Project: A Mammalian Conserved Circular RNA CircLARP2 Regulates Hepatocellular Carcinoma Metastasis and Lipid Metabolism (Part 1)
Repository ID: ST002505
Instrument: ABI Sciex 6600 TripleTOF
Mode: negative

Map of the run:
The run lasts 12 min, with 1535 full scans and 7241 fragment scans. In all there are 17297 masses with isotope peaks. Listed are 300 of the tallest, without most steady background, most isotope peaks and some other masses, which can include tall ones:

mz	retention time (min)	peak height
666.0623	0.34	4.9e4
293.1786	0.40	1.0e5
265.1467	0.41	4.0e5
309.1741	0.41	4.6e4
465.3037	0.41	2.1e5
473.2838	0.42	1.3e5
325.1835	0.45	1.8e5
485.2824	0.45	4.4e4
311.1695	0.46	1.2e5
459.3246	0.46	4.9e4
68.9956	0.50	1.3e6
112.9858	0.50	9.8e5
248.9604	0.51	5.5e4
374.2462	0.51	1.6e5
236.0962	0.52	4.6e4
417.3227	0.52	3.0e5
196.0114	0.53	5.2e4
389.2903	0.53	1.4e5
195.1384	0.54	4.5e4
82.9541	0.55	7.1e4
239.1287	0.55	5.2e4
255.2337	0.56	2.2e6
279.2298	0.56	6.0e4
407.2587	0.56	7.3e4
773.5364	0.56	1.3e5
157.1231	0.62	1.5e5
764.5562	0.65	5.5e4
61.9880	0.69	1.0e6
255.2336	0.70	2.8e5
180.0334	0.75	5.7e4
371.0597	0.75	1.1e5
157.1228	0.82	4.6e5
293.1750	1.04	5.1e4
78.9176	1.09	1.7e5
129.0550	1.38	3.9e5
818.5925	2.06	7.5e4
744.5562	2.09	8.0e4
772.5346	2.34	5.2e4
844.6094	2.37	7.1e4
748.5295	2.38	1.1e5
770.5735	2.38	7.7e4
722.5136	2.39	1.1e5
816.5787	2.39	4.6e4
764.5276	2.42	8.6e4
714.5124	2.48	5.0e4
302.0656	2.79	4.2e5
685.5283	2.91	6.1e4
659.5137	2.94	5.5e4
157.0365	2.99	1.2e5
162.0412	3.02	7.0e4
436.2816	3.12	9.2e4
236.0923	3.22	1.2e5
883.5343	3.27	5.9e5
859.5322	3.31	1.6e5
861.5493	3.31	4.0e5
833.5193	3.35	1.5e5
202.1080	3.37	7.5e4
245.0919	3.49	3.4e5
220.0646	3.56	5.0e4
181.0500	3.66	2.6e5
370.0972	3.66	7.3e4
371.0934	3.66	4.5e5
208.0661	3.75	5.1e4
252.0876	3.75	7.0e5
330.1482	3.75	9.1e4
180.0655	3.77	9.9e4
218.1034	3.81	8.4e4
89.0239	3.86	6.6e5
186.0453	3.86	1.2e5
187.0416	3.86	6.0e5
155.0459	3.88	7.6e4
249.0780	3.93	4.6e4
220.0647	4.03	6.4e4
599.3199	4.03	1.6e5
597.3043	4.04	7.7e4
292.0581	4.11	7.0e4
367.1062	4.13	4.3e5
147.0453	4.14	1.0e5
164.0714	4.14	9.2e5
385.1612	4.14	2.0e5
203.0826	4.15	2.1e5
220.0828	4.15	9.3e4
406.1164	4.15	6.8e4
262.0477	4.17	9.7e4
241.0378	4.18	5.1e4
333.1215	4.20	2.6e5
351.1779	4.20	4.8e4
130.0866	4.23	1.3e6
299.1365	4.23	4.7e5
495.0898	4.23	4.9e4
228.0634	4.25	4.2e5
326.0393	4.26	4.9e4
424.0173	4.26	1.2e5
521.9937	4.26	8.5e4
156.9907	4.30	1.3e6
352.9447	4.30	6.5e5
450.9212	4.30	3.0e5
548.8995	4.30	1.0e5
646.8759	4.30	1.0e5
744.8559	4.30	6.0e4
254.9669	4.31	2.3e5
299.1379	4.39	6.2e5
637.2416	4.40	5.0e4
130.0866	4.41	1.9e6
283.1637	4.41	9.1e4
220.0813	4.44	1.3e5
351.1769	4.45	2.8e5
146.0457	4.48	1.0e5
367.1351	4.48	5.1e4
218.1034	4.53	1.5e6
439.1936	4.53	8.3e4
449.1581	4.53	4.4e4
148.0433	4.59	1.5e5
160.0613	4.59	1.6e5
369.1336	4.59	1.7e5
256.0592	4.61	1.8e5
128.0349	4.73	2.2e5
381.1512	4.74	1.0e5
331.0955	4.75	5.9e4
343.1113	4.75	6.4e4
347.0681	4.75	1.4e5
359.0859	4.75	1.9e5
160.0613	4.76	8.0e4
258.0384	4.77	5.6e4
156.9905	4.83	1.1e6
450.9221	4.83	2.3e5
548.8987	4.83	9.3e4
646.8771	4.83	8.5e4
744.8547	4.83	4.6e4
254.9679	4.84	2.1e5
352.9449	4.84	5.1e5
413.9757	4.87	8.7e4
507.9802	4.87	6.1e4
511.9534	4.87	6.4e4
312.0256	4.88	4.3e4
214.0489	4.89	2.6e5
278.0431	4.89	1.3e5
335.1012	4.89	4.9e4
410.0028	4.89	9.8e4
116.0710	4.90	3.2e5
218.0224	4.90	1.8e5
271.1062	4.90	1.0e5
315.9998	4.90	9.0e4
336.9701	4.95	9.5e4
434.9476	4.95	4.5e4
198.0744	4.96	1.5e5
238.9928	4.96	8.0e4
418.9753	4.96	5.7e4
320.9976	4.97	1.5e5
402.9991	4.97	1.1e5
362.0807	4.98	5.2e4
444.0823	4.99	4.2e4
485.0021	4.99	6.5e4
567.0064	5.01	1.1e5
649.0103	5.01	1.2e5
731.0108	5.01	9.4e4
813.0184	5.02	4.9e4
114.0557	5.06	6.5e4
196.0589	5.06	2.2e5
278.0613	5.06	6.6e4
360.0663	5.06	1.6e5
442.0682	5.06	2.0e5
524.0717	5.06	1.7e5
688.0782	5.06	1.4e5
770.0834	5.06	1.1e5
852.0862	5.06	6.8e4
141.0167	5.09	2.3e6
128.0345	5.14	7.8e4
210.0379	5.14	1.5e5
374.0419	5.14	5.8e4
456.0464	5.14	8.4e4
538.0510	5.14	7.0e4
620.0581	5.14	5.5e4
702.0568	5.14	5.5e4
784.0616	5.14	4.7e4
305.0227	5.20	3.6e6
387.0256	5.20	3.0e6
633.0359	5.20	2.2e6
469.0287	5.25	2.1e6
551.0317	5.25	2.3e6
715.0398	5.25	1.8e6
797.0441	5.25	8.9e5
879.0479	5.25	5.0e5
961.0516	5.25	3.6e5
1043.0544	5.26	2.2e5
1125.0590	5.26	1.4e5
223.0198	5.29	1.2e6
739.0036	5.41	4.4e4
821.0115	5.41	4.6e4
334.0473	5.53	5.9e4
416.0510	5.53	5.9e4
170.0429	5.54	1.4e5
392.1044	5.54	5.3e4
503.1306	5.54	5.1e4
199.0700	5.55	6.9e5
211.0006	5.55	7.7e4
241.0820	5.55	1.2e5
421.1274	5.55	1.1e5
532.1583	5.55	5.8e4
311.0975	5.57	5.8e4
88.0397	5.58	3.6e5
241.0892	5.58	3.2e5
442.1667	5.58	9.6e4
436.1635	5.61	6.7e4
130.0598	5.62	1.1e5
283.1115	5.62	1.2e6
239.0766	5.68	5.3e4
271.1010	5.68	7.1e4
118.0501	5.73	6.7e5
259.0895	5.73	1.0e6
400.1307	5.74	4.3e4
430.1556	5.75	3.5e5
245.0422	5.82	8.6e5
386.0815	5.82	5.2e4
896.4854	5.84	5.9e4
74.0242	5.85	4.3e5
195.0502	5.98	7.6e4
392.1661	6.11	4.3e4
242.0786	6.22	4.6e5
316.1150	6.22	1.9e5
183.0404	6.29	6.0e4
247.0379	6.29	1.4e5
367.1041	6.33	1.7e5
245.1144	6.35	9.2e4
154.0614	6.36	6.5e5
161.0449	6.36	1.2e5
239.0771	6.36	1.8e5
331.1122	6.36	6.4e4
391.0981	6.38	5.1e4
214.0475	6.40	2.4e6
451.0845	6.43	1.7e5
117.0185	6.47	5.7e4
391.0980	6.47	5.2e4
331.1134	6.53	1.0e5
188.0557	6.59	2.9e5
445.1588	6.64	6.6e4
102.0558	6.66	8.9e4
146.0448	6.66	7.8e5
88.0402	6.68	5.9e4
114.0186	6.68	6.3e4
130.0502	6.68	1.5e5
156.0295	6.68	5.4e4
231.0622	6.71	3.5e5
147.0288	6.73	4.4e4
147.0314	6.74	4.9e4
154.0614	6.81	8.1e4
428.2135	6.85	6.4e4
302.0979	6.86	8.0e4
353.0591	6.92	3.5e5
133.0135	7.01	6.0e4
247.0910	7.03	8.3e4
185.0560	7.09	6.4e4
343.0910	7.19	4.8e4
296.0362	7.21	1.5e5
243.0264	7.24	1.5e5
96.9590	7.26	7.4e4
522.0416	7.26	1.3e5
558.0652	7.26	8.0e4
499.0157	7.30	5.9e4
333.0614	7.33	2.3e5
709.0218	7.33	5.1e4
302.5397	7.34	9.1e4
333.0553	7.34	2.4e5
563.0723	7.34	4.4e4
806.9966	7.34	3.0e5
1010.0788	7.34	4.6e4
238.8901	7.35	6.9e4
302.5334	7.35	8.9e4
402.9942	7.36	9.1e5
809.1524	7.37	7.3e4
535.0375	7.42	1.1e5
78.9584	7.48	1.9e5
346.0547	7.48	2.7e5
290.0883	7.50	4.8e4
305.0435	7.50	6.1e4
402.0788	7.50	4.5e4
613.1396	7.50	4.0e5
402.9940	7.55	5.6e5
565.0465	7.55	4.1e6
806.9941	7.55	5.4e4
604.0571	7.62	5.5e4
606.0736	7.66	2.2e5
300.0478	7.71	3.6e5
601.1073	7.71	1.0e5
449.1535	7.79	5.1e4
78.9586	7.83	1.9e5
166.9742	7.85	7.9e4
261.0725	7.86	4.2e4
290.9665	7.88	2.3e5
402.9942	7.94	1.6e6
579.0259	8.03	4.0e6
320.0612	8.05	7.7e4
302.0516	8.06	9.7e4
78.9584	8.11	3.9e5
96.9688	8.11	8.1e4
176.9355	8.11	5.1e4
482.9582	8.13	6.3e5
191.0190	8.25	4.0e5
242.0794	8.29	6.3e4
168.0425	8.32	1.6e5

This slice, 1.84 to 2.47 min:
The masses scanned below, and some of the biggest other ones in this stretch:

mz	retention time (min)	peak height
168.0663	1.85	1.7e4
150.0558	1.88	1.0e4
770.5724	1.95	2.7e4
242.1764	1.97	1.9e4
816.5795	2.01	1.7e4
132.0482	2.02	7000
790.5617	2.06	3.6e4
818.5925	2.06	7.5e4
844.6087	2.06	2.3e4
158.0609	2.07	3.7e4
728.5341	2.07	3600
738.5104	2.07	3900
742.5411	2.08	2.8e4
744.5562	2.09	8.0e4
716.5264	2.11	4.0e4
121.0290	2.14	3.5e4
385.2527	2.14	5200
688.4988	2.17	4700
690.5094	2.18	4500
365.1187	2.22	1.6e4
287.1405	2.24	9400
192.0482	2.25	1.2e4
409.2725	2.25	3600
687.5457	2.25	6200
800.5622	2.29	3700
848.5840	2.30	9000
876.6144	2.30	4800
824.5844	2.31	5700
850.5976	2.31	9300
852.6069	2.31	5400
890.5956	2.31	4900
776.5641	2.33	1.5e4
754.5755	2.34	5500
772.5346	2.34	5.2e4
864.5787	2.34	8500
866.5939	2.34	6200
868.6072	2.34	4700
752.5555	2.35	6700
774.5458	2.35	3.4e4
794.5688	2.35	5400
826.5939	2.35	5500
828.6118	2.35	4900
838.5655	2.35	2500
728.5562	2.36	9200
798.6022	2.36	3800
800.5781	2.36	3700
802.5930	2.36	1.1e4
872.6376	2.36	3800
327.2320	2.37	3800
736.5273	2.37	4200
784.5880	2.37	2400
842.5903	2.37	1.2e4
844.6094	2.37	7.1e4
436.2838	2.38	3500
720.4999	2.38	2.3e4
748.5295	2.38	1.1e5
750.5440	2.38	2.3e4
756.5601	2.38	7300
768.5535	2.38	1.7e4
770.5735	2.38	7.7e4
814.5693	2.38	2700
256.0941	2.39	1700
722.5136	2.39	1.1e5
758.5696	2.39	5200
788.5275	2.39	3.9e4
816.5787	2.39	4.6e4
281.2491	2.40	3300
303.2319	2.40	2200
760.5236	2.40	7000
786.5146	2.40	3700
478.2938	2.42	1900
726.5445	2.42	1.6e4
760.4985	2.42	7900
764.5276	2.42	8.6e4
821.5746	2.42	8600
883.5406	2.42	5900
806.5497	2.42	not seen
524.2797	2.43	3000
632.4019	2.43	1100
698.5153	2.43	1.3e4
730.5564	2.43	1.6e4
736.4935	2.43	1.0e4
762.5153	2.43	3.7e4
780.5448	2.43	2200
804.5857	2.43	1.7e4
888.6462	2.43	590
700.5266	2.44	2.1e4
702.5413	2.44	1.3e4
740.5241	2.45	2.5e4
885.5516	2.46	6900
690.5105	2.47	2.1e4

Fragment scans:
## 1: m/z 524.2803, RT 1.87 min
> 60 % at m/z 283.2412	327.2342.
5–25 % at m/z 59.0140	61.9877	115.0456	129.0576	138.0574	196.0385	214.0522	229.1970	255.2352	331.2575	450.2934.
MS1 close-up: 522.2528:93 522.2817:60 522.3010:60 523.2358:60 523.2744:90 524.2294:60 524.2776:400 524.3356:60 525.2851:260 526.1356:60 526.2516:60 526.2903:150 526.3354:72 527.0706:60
LPE 22:6, C27H44NO7P, [M-H]-; lysophosphatidylethanolamine by its class-specific fragments. The chain is known only by its carbons and double bonds.
Fragment ions:
327.2342 C22H31O2- (loss of C5H12NO5P)
283.2412 C21H31-
229.1970 C17H25-
214.0522 C12H8NO3-
196.0385 C5H11NO5P-
59.0140 C2H3O2-

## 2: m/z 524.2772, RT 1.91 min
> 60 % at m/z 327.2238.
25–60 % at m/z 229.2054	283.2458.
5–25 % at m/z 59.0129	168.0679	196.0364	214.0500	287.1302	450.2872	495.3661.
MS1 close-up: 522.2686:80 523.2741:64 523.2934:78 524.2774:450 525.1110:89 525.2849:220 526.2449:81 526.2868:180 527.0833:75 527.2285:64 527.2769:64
Likely the lipid LPE 22:6 (C27H44NO7P, [M-H]-). (p = 0.73).
Fragment ions:
287.1302 C17H19O4-
214.0500 C12H8NO3-
196.0364 C5H11NO5P-
59.0129 C2H3O2-

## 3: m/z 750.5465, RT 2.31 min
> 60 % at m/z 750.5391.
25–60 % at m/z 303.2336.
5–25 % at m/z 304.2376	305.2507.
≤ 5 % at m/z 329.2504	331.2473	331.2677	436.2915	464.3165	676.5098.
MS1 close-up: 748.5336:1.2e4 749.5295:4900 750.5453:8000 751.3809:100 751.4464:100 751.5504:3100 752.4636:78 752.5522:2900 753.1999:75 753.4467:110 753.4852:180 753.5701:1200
Composition C43H77NO7P-; not identified further. (p = 1.00). Class: Glycerophospholipids.
Fragment ions:
750.5391 C43H77NO7P- (precursor)
464.3165 C23H47NO6P-
329.2504 C22H33O2-
303.2336 C20H31O2-

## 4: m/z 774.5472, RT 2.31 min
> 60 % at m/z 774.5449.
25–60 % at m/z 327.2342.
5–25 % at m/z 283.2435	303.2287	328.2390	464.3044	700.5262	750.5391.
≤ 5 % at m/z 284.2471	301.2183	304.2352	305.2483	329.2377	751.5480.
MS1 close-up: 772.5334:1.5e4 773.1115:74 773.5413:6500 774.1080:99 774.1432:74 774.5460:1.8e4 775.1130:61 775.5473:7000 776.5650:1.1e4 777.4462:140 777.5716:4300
Likely formula C45H78NO7P ([M-H]-, ion C45H77NO7P-).

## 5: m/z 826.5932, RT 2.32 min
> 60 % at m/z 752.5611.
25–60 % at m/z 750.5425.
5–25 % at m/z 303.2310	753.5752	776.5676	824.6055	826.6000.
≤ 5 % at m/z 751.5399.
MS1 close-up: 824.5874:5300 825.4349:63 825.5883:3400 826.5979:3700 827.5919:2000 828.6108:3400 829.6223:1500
Ion formula probably C46H83NO9P-. The selected precursor is its M+2 isotope peak. (p = 0.59)

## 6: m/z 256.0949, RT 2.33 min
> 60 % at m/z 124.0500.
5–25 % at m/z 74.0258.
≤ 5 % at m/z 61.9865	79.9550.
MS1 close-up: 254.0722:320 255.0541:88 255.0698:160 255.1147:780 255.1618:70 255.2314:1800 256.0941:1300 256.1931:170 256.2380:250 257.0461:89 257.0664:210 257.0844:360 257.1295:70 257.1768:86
Likely formula C10H15N3O5 ([M-H]-, ion C10H14N3O5-). A better scan would help confirm this. (p = 0.70).
Fragment ions:
74.0258 C2H4NO2- (loss of C8H10N2O3)

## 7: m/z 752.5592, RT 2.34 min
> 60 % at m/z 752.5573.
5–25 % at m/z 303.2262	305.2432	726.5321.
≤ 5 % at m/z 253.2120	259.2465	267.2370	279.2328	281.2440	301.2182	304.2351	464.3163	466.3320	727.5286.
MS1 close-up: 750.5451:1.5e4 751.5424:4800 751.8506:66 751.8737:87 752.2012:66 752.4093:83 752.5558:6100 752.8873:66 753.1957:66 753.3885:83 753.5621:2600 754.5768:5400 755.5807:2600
Likely formula C43H80NO7P ([M-H]-, ion C43H79NO7P-).

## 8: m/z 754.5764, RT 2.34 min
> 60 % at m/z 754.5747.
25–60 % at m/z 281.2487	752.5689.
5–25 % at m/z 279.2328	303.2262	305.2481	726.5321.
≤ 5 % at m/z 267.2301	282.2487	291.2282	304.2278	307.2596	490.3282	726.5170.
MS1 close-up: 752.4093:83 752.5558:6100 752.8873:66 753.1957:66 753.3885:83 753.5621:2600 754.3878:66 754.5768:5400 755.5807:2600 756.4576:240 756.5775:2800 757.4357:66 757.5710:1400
Likely the lipid PE O-38:3 (C43H82NO7P, [M-H]-). (p = 0.75).
Fragment ions:
754.5747 C43H81NO7P- (precursor)
490.3282 C25H49NO6P-
305.2481 C20H33O2-
281.2487 C18H33O2-
279.2328 C18H31O2-

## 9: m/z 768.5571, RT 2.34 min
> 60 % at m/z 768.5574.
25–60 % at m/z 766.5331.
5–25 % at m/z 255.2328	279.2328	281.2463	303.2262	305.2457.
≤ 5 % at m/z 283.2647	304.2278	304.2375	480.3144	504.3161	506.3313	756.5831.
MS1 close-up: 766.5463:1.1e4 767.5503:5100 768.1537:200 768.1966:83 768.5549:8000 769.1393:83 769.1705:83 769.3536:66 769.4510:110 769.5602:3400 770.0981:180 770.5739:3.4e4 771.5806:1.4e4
Composition C43H79NO8P-; not identified further. (p = 0.96). Class: Glycerophospholipids.
Fragment ions:
768.5574 C43H79NO8P- (precursor)
305.2457 C20H33O2-
283.2647 C18H35O2-
281.2463 C18H33O2-
279.2328 C18H31O2-
255.2328 C16H31O2-

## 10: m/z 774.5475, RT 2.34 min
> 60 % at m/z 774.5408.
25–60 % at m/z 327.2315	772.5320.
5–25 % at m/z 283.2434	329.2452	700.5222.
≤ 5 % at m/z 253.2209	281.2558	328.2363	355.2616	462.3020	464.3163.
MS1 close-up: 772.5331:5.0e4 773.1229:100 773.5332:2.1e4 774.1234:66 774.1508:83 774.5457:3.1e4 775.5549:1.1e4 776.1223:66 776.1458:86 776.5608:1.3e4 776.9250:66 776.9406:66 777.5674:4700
Composition C45H77NO7P-; not identified further.

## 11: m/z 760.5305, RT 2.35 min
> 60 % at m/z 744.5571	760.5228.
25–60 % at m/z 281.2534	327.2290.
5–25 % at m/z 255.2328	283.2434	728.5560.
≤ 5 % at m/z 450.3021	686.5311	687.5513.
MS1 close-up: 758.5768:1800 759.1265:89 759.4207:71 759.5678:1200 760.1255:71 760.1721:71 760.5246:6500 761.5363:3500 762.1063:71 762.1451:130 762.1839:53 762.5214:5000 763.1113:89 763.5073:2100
Ion formula probably C44H75NO7P-.

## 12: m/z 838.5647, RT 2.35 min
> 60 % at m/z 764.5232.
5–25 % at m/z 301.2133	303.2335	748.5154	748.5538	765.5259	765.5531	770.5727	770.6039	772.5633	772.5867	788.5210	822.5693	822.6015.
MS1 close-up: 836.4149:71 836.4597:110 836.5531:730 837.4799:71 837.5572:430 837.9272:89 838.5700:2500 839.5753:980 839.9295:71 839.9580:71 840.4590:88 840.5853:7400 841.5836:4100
Ion formula probably C46H81NO10P-. A better scan would help confirm this. (p = 0.79).
Fragment ions:
788.5210 C45H75NO8P-
764.5232 C43H75NO8P- (loss of C3H6O2)
303.2335 C20H31O2-

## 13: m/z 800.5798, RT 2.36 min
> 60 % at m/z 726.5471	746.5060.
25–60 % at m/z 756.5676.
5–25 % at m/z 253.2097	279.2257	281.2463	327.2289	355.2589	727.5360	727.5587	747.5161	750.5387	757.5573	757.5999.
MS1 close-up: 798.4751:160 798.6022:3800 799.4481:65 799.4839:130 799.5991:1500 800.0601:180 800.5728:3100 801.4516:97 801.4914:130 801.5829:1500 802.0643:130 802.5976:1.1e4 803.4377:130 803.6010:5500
Elutes with scan 8, and together they fit one molecule, C43H82NO7P, as [M-H]- there and [M+HCOO]- here. So this ion is probably C44H83NO9P-.
Fragment ions:
750.5387 C43H77NO7P-
355.2589 C17H40O5P-
327.2289 C15H36O5P-
281.2463 C18H33O2-

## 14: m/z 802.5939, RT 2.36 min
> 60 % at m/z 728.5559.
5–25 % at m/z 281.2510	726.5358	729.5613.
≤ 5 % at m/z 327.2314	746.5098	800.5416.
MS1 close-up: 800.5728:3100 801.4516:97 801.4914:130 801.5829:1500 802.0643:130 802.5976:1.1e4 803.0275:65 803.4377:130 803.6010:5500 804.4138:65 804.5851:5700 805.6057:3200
Tentative: PC O-34:2 (C42H82NO7P, [M+CH3COO]-). (ether phosphatidylcholine).
Fragment ions:
728.5559 C41H79NO7P- (loss of C3H6O2)

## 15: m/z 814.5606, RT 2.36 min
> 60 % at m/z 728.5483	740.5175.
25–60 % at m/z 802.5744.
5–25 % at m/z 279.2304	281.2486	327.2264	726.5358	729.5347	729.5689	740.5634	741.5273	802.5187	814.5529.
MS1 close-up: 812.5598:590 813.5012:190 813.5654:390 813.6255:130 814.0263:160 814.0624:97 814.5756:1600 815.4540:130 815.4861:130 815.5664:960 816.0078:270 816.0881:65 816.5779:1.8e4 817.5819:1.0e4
Ion formula probably C44H81NO10P-. (p = 0.83). Class: Glycerophospholipids.
Fragment ions:
814.5529 C44H81NO10P- (precursor)
740.5175 C41H75NO8P- (loss of C3H6O2)
726.5358 C44H72NO7-
281.2486 C18H33O2-
279.2304 C18H31O2-

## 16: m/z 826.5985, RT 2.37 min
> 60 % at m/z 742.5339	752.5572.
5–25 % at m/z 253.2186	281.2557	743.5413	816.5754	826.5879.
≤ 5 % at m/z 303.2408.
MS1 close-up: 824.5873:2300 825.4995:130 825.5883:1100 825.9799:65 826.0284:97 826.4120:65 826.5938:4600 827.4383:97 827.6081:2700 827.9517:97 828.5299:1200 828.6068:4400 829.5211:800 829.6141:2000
Ion formula probably C46H85NO9P-. A better scan would help confirm this. (p = 0.81).
Fragment ions:
826.5879 C46H85NO9P- (precursor)
752.5572 C43H79NO7P- (loss of C3H6O2)
742.5339 C41H77NO8P- (loss of C5H8O)
253.2186 C16H29O2-

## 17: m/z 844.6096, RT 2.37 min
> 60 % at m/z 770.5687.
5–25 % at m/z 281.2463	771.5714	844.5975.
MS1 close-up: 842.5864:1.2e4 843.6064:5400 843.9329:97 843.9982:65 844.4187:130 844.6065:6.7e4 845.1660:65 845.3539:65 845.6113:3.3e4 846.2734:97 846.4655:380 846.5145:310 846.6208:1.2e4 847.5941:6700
Likely the lipid PC 36:2 (C44H84NO8P, [M+CH3COO]-). (p = 0.88).
Fragment ions:
844.5975 C46H87NO10P- (precursor)
770.5687 C43H81NO8P- (loss of C3H6O2)
281.2463 C18H33O2-

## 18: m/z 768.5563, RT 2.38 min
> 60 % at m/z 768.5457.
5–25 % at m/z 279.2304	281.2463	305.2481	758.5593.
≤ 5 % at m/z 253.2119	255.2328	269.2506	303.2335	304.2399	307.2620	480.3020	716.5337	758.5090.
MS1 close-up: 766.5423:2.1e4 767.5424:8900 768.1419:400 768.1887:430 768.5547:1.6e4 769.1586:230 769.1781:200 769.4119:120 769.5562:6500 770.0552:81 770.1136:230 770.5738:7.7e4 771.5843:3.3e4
Likely formula C43H80NO8P ([M-H]-, ion C43H79NO8P-). (p = 0.93). Class: Glycerophospholipids.
Fragment ions:
768.5457 C43H79NO8P- (precursor)
307.2620 C20H35O2-
305.2481 C20H33O2-
303.2335 C20H31O2-
281.2463 C18H33O2-
279.2304 C18H31O2-
255.2328 C16H31O2-

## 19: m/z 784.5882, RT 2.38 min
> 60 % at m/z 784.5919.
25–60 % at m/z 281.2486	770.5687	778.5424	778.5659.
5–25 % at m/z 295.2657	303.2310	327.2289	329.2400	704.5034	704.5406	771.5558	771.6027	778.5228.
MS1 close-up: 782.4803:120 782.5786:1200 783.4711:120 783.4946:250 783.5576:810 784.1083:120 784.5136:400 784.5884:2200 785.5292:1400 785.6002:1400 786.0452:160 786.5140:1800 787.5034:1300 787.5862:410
Elutes with scan 17, and together they fit one molecule, C44H84NO8P, as [M+CH3COO]- there and [M-H]- here. Likely the lipid PC 36:2 (C44H84NO8P, [M-H]-). (p = 0.75).
Fragment ions:
784.5919 C44H83NO8P- (precursor)
770.5687 C43H81NO8P- (loss of CH2)
704.5034 C41H71NO6P-
327.2289 C15H36O5P-
303.2310 C20H31O2-
295.2657 C19H35O2-
281.2486 C18H33O2-

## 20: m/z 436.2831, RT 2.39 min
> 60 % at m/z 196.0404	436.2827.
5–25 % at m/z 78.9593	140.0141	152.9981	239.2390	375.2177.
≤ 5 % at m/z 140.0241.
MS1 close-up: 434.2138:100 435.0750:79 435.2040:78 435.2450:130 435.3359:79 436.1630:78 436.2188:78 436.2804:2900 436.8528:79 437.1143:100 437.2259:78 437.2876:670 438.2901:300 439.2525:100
Composition C21H43NO6P-; not identified further.

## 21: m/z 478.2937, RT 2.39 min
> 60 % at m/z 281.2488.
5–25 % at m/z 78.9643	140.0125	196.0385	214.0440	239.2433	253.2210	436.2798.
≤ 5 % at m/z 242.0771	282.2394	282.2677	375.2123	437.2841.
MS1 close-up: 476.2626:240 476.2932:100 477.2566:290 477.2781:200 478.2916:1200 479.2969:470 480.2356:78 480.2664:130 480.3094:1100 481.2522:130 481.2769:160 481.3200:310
[M-H]- of LPE 18:1, C23H46NO7P (rule-based lipid annotation).
Fragment ions:
436.2798 C21H43NO6P- (loss of C2H2O)
281.2488 C18H33O2- (loss of C5H12NO5P)
196.0385 C5H11NO5P-
140.0125 C2H7NO4P-

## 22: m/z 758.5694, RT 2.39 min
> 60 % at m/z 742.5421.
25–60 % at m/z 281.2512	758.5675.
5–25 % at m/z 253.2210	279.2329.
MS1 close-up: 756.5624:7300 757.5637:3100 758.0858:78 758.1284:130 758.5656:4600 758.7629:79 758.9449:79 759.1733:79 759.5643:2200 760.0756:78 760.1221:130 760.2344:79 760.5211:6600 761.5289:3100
Likely formula C42H82NO8P ([M-H]-, ion C42H81NO8P-). (p = 1.00). Class: Glycerophospholipids.
Fragment ions:
758.5675 C42H81NO8P- (precursor)
742.5421 C41H77NO8P- (loss of CH4)
279.2329 C18H31O2-

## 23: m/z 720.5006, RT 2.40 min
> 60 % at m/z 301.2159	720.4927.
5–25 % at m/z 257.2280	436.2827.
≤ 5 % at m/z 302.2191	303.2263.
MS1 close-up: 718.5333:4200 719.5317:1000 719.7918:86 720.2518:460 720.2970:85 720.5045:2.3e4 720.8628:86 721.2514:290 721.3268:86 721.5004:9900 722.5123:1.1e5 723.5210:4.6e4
A weak lead: PE O-36:6, C41H72NO7P, [M-H]-. (p = 0.52).
Fragment ions:
720.4927 C41H71NO7P- (precursor)
436.2827 C21H43NO6P-
301.2159 C20H29O2-
257.2280 C19H29-

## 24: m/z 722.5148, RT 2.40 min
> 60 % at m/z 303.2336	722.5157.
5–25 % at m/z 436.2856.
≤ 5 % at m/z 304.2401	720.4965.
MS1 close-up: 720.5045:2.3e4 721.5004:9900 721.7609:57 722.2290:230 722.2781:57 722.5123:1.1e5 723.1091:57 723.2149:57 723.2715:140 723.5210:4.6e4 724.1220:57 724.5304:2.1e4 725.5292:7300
Likely formula C41H74NO7P ([M-H]-, ion C41H73NO7P-). (p = 0.99). Class: Glycerophospholipids.
Fragment ions:
722.5157 C41H73NO7P- (precursor)
436.2856 C21H43NO6P-
303.2336 C20H31O2-

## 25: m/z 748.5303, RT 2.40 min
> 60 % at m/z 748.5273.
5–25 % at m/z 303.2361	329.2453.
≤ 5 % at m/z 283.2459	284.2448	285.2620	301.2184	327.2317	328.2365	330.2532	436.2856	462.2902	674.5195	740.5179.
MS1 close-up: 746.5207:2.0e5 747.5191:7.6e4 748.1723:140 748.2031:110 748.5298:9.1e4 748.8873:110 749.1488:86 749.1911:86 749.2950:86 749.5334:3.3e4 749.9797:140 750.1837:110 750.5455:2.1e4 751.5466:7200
A weak lead: PE O-36:3, C41H78NO7P, [M+Na-2H]-. Another ion of the same compound would help confirm this. (p = 0.64).
Fragment ions:
748.5273 C41H76NNaO7P- (precursor)
674.5195 C39H74NNaO4P- (loss of C2H2O3)
436.2856 C21H43NO6P-
329.2453 C20H34NaO2-
301.2184 C20H29O2-

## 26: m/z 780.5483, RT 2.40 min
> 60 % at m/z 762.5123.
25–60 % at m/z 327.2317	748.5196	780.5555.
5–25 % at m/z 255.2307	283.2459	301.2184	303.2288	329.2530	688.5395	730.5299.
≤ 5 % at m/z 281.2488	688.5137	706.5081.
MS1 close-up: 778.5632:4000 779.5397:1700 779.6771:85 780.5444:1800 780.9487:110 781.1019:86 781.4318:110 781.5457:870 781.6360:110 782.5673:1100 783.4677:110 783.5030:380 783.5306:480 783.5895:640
Ion formula probably C44H79NO8P-. Another ion of the same compound would help confirm this. Much of the strong signal is not assigned to this ion.

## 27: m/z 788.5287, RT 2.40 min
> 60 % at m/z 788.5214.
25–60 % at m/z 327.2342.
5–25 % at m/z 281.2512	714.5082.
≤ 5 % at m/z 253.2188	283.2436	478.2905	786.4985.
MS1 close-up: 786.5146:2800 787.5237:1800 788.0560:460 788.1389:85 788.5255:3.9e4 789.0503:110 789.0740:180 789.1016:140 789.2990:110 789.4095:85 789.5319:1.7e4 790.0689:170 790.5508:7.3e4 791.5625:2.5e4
Likely formula C45H76NO8P ([M-H]-, ion C45H75NO8P-). (p = 0.77). Class: Glycerophospholipids.
Fragment ions:
788.5214 C45H75NO8P- (precursor)
478.2905 C23H45NO7P-
327.2342 C22H31O2-
283.2436 C21H31-
253.2188 C16H29O2-

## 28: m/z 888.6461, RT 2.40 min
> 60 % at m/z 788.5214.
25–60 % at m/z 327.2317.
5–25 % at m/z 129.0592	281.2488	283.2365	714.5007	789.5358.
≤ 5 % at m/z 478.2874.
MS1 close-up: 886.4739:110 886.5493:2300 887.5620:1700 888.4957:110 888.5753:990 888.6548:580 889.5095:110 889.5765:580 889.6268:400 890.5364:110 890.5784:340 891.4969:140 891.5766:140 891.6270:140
A weak lead: PC 44:6, C52H92NO8P, [M-H]-. (p = 0.51) The spectrum may be mixed.
Fragment ions:
788.5214 C45H75NO8P- (loss of C7H16)
281.2488 C18H33O2-

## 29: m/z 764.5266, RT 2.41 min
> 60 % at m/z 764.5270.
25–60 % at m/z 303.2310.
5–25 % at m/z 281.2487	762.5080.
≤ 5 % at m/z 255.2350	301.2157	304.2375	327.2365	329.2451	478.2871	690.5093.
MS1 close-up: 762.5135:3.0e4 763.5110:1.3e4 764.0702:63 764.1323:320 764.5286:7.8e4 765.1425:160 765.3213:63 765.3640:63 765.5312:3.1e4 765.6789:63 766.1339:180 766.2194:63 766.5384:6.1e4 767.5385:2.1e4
Lipid: PE 18:1_20:4 (C43H76NO8P, [M-H]-).
Fragment ions:
764.5270 C43H75NO8P- (precursor)
303.2310 C20H31O2-
301.2157 C20H29O2-
281.2487 C18H33O2-

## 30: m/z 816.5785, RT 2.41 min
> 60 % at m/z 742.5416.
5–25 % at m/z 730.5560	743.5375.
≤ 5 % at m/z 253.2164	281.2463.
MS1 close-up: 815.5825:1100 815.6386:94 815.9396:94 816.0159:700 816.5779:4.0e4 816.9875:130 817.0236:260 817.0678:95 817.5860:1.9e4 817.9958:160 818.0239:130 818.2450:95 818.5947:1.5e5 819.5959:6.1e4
Composition C44H83NO10P-; not identified further. (p = 0.98). Class: Glycerophospholipids.
Fragment ions:
281.2463 C18H33O2-
253.2164 C16H29O2-

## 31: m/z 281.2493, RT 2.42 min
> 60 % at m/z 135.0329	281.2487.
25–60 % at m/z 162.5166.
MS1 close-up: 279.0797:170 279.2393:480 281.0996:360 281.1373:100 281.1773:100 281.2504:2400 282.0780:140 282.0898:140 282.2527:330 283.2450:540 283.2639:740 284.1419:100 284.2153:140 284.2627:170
Elutes with scan 21, whose fragments include this mass, so it may be a piece broken off in the ion source. Without that clue: Composition C18H33O2-; not identified further. A better scan would help confirm this. Much of the strong signal is not assigned to this ion.

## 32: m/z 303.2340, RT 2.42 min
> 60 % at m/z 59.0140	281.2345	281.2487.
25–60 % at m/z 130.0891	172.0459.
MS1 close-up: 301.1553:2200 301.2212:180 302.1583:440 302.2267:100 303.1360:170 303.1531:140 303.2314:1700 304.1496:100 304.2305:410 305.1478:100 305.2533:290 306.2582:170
Appears at about the same time as scan 29, which has this ion among its fragments, so it may be a piece broken off in the ion source. Going by this scan only: Ion formula probably C20H31O2-. A better scan would help confirm this. Much of the strong signal is not assigned to this ion.

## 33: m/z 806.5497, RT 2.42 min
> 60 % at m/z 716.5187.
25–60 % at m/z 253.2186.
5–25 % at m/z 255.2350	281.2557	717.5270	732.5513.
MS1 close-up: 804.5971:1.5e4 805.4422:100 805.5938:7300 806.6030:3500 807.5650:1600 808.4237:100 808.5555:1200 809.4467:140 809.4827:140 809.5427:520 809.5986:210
A weak lead: PC 34:1;O3, C42H82NO11P, [M-H]-. (p = 0.51).
Fragment ions:
732.5513 C40H79NO8P- (loss of C2H2O3)
717.5270 C36H78O11P- (loss of C6H3N)
716.5187 C39H75NO8P- (loss of C3H6O3)
253.2186 C16H29O2-

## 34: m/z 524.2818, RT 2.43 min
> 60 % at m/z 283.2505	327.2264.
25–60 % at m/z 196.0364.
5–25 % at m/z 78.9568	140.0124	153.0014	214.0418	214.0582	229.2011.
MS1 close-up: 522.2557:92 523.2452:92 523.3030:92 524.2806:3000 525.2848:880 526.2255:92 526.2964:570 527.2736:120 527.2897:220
A weak lead: LPE 22:6, C27H44NO7P, [M-H]-. A better scan would help confirm this. (p = 0.58).
Fragment ions:
196.0364 C5H11NO5P-
140.0124 C2H7NO4P-

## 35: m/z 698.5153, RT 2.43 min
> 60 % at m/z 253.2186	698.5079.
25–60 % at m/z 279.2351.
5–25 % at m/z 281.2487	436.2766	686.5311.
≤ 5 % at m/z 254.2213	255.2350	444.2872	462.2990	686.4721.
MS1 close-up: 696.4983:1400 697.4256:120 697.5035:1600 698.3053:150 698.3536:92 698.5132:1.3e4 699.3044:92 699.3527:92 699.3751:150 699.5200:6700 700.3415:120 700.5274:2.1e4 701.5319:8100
Composition C39H73NO7P-; not identified further. (p = 1.00). Class: Glycerophospholipids.
Fragment ions:
698.5079 C39H73NO7P- (precursor)
462.2990 C23H45NO6P-
444.2872 C23H43NO5P-
281.2487 C18H33O2-
253.2186 C16H29O2-

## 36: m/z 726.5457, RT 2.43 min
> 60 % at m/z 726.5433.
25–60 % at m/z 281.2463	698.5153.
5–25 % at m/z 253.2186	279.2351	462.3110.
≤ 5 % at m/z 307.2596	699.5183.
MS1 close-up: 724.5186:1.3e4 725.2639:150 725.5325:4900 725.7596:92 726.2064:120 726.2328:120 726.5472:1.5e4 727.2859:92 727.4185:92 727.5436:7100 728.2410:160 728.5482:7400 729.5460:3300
Likely formula C41H78NO7P ([M-H]-, ion C41H77NO7P-). (p = 0.99). Class: Glycerophospholipids.
Fragment ions:
726.5433 C41H77NO7P- (precursor)
698.5153 C39H73NO7P- (loss of C2H4)
281.2463 C18H33O2-
253.2186 C16H29O2-

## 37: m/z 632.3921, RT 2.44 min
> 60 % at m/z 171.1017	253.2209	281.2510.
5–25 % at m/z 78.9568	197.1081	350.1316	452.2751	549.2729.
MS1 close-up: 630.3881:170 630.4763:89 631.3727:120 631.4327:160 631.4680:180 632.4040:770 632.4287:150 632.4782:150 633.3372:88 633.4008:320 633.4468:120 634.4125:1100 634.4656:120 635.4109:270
Composition C32H59NO9P-; not identified further. A better scan would help confirm this.

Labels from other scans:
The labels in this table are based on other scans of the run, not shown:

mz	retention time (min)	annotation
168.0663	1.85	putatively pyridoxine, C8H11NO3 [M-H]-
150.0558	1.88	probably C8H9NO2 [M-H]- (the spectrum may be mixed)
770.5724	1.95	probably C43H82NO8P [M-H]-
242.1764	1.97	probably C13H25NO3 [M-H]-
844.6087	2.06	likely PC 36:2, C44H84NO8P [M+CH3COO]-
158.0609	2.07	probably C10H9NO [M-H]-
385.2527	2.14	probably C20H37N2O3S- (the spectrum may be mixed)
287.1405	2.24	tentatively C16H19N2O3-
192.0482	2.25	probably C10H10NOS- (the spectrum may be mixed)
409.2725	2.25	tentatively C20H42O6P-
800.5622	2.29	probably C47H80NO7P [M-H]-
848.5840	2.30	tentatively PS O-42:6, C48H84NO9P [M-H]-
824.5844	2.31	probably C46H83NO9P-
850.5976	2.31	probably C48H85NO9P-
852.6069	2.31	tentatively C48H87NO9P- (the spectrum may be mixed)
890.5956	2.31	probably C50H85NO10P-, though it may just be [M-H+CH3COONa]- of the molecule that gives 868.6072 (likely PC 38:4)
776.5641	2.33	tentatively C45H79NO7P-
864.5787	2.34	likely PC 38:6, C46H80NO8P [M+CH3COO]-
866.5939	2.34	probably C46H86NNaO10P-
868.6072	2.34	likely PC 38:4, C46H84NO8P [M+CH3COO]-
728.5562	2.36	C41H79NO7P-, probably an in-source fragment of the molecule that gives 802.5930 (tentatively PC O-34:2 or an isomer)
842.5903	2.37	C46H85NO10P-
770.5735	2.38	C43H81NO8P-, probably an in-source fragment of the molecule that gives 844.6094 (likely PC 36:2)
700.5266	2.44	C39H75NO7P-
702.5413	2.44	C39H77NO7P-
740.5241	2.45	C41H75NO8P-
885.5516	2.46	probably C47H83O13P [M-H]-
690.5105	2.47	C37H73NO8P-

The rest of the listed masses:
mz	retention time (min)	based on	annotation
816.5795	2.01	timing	probably [M+HCOO]- of the molecule that gives 770.5724 (C43H82NO8P)
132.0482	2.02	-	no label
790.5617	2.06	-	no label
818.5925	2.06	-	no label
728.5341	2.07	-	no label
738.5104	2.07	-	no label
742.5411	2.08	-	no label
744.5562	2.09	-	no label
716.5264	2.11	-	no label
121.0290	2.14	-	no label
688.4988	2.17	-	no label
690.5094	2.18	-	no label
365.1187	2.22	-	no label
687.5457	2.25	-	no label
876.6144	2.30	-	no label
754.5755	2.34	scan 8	likely PE O-38:3, C43H82NO7P [M-H]-
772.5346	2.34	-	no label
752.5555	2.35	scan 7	probably C43H80NO7P [M-H]-
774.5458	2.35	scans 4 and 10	probably C45H78NO7P [M-H]-
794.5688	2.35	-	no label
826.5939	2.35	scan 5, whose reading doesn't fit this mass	no label
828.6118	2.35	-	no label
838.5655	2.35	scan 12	tentatively C46H81NO10P-
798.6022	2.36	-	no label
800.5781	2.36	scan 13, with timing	probably [M+HCOO]- of the molecule that gives 754.5755 (likely PE O-38:3)
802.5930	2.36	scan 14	tentatively PC O-34:2 or an isomer, C42H82NO7P [M+CH3COO]-
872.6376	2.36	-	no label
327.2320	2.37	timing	probably an in-source fragment of the molecule that gives 748.5295 (tentatively PE O-36:3)
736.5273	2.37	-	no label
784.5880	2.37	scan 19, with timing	probably [M-H]- of the molecule that gives 844.6094 (likely PC 36:2)
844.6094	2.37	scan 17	likely PC 36:2, C44H84NO8P [M+CH3COO]-
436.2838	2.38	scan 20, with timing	C21H43NO6P-, probably an in-source fragment of the molecule that gives 748.5295 (tentatively PE O-36:3)
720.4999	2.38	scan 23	tentatively PE O-36:6, C41H72NO7P [M-H]-
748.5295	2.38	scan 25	tentatively PE O-36:3, C41H78NO7P [M+Na-2H]-
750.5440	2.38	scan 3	C43H77NO7P-
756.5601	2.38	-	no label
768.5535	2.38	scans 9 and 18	probably C43H80NO8P [M-H]-
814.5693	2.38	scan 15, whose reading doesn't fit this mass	no label
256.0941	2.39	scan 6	probably C10H15N3O5 [M-H]-
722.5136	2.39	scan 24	probably C41H74NO7P [M-H]-
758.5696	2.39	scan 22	probably C42H82NO8P [M-H]-
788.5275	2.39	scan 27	probably C45H76NO8P [M-H]-
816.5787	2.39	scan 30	C44H83NO10P-
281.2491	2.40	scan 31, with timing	C18H33O2-, probably an in-source fragment of the molecule that gives 764.5276 (PE 18:1_20:4)
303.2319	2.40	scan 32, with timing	C20H31O2-, probably an in-source fragment of the molecule that gives 764.5276 (PE 18:1_20:4)
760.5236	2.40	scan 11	tentatively C44H75NO7P-
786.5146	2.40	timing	probably [M+Na-2H]- of the molecule that gives 764.5276 (PE 18:1_20:4)
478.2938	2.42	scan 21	LPE 18:1, C23H46NO7P [M-H]-
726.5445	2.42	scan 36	probably C41H78NO7P [M-H]-
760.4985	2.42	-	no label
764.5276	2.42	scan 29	PE 18:1_20:4, C43H76NO8P [M-H]-
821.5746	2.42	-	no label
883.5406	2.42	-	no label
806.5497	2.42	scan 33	tentatively PC 34:1;O3, C42H82NO11P [M-H]- (not in the survey scan, so doubtful)
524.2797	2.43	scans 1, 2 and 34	LPE 22:6, C27H44NO7P [M-H]-
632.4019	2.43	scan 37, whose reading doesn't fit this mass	no label
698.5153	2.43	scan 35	C39H73NO7P-
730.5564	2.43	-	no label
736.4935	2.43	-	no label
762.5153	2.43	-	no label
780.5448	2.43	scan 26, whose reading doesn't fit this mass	no label
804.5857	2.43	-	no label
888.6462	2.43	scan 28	tentatively PC 44:6, C52H92NO8P [M-H]- (the spectrum may be mixed)

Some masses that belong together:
- At 1.95 min, 2 masses probably come from one molecule, C43H82NO8P: 770.5724 [M-H]- and 816.5795 [M+HCOO]-.
- At 2.34 min, 2 masses probably come from one molecule, likely PE O-38:3 (C43H82NO7P): 754.5755 [M-H]- and 800.5781 [M+HCOO]-.
- At 2.36 min, 2 masses probably come from one molecule, tentatively PC O-34:2 or an isomer (C42H82NO7P): 802.5930 [M+CH3COO]- and 728.5562 fragment.
- At 2.37 min, 3 masses probably come from one molecule, likely PC 36:2 (C44H84NO8P): 844.6094 [M+CH3COO]-, 784.5880 [M-H]- and 770.5735 fragment.
- At 2.38 min, 3 masses probably come from one molecule, tentatively PE O-36:3 (C41H78NO7P): 748.5295 [M+Na-2H]-, 327.2320 fragment and 436.2838 fragment.
- At 2.42 min, 4 masses probably come from one molecule, PE 18:1_20:4 (C43H76NO8P): 764.5276 [M-H]-, 786.5146 [M+Na-2H]-, 281.2491 fragment and 303.2319 fragment.